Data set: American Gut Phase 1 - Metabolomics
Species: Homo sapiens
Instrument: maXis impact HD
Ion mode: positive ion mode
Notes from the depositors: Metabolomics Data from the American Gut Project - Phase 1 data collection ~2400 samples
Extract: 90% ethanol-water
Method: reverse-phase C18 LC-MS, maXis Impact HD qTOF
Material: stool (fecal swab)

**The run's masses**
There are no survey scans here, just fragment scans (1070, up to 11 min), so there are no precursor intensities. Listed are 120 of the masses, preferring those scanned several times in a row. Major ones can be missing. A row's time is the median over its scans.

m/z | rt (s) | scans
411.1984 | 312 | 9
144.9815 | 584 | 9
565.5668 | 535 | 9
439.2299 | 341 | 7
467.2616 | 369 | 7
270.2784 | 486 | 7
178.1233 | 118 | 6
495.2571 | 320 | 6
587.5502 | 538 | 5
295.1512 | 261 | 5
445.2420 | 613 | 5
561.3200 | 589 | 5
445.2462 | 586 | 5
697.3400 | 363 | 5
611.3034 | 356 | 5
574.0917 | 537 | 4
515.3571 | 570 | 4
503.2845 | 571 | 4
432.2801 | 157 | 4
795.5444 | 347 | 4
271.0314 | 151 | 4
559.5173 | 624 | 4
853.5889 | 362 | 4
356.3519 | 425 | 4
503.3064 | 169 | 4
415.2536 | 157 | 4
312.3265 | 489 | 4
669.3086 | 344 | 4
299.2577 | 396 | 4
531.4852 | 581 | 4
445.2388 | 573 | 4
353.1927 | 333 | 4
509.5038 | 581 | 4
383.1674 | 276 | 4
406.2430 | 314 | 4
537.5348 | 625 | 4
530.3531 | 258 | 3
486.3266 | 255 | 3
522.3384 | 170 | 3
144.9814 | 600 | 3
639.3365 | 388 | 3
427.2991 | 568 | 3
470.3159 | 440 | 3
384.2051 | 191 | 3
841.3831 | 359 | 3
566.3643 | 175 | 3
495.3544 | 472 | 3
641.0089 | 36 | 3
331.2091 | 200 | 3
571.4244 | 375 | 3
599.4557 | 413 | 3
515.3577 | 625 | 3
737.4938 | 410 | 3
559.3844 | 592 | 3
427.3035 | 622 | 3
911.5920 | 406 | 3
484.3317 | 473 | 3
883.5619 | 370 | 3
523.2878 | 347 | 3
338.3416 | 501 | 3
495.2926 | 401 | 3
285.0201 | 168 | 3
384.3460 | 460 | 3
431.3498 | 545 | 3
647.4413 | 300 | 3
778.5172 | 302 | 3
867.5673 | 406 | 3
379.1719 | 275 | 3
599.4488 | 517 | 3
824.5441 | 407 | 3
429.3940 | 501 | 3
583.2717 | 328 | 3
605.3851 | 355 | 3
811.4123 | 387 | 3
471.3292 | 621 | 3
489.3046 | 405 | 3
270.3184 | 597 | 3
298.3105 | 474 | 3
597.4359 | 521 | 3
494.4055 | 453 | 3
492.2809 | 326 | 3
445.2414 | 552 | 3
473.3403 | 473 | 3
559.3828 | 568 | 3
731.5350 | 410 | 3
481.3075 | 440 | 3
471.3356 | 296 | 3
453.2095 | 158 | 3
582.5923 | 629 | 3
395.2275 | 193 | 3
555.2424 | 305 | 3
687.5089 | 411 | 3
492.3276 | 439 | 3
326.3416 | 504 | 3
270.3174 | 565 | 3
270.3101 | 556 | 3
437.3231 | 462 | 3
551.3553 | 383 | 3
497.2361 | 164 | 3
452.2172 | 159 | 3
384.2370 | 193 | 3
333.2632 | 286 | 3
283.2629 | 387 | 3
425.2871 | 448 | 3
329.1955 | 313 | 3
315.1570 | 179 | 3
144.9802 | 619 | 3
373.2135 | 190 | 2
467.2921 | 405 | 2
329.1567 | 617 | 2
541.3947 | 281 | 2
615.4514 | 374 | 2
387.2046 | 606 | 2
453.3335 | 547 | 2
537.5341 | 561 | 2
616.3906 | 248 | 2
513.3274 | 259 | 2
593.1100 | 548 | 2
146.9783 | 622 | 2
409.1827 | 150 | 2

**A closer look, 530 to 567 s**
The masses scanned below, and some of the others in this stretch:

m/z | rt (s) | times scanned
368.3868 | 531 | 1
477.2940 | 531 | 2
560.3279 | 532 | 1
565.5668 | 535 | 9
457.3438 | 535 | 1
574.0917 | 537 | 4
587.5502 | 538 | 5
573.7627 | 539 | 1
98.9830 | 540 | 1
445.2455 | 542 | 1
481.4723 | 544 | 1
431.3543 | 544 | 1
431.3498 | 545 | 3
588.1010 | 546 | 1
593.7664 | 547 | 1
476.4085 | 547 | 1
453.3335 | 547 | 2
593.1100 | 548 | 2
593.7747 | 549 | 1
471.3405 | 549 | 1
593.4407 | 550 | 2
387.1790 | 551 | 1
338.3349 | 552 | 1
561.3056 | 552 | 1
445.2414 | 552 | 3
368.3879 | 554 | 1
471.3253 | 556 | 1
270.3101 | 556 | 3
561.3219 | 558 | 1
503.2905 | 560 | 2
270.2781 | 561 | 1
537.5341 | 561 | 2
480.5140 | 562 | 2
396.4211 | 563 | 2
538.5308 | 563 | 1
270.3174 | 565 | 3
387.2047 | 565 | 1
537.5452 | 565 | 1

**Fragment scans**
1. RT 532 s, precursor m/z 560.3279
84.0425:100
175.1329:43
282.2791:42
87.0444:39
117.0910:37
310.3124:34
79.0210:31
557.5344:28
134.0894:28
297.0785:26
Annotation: Fragments with one fitting formula: 117.0910 C6H13O2+, 87.0444 C4H7O2+.

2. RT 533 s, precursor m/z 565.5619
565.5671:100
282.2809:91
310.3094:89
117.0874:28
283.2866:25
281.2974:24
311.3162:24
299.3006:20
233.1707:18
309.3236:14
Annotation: Unknown.

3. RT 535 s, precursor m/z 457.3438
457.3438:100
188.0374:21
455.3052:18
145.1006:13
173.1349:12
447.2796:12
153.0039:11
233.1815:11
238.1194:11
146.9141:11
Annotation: Tentative composition C28H45N2O3+. This scan alone may not settle the call.

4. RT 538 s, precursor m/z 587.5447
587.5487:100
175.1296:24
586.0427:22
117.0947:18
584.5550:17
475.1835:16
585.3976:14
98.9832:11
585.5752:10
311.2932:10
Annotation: Tentative composition C36H72N2NaO2+. Another ion of the same compound would help confirm this.

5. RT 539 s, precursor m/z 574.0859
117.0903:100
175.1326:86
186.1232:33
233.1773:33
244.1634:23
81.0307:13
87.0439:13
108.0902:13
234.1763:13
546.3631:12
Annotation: Fragments with one fitting formula: 87.0439 C4H7O2+.

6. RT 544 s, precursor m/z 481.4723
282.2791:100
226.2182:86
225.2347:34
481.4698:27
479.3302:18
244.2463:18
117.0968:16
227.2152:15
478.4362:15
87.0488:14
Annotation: Composition C30H61N2O2+; not identified further. This scan alone may not settle the call.

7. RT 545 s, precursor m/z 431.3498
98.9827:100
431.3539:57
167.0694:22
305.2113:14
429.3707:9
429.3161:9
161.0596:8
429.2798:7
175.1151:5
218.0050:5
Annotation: Tentative composition C28H47O3+. This scan alone may not settle the call. Some main peaks are unassigned, so the spectrum may be mixed.

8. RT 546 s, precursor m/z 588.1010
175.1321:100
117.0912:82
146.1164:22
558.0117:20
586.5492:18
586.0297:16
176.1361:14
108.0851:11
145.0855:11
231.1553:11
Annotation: Fragments with one fitting formula: 117.0912 C6H13O2+.

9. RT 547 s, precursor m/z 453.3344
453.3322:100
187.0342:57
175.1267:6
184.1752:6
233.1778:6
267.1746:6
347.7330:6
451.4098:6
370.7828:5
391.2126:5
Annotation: Tentative composition C30H45O3+. This scan alone may not settle the call.

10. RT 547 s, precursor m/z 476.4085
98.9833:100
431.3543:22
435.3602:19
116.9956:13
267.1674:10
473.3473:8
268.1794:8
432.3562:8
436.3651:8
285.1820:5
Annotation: Tentative composition C30H54NO3+. This scan alone may not settle the call. Some main peaks are unassigned, so the spectrum may be mixed.

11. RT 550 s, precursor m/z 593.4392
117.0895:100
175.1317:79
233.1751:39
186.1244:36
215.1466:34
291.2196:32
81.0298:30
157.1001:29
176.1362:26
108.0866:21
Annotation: Tentative composition C30H61N2O9+. This scan alone may not settle the call.

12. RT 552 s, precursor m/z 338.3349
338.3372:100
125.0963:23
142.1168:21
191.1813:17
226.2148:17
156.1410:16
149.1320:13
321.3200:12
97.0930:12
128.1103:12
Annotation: Fragments with one fitting formula: 125.0963 C8H13O+.

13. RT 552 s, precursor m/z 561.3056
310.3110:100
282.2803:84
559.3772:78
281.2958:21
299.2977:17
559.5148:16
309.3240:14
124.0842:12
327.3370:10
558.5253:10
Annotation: No annotation.

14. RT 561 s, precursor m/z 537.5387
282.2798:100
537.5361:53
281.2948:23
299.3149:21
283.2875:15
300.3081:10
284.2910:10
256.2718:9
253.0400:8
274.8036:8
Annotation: Tentatively N-[2-(hexadecanoylamino)ethyl]hexadecanamide, CCCCCCCCCCCCCCCC(=O)NCCNC(=O)CCCCCCCCCCCCCCC or a related isomer (C34H68N2O2, [M+H]+). This scan alone may not settle the call. (p = 0.60).
Annotated peaks:
281.2948 C18H37N2+
282.2798 C18H36NO+
537.5361 precursor

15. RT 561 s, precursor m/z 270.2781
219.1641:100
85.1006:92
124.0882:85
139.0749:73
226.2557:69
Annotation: Tentative composition C17H36NO+. May be an in-source fragment.

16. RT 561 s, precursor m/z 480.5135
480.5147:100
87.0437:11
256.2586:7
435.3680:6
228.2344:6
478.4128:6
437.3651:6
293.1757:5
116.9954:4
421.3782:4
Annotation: Tentative composition C32H66NO+. This scan alone may not settle the call.

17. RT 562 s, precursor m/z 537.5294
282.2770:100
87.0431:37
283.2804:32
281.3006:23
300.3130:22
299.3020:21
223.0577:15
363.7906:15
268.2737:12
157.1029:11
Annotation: Fragments with one fitting formula: 87.0431 C4H7O2+.

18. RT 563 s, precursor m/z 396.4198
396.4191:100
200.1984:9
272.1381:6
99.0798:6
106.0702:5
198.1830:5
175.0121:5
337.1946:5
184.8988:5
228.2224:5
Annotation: Tentative composition C26H54NO+. This scan alone may not settle the call.

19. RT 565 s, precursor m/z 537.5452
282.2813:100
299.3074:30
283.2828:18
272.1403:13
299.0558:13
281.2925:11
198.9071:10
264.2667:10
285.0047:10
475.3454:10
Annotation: Unassigned.

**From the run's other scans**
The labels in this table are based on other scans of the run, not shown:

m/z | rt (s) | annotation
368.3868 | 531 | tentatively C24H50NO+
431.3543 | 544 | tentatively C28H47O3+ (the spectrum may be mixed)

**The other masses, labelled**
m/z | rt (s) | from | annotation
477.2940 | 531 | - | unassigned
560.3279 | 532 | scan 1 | unassigned
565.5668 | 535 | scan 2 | unassigned
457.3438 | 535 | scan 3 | tentatively C28H45N2O3+
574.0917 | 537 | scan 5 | unassigned
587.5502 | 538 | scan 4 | tentatively C36H72N2NaO2+
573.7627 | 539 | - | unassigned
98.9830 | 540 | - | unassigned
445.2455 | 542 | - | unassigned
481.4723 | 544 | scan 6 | probably C30H61N2O2+
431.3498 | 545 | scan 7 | tentatively C28H47O3+ (the spectrum may be mixed)
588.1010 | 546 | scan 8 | unassigned
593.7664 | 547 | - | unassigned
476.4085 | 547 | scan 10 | tentatively C30H54NO3+ (the spectrum may be mixed)
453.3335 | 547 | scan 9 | tentatively C30H45O3+
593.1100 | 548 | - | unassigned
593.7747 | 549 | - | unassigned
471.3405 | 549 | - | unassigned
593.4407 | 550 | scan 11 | tentatively C30H61N2O9+
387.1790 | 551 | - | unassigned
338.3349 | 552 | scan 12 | unassigned
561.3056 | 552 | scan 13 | unassigned
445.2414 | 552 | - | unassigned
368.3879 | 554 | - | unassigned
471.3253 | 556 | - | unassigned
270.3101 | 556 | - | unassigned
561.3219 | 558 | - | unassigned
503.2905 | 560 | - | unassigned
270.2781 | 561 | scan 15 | tentatively C17H36NO+
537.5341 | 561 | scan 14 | tentatively N-[2-(hexadecanoylamino)ethyl]hexadecanamide or an isomer, C34H68N2O2 [M+H]+, usually a lab contaminant
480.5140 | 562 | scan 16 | tentatively C32H66NO+
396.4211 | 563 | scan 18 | tentatively C26H54NO+
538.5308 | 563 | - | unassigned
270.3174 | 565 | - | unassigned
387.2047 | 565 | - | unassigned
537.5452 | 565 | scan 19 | unassigned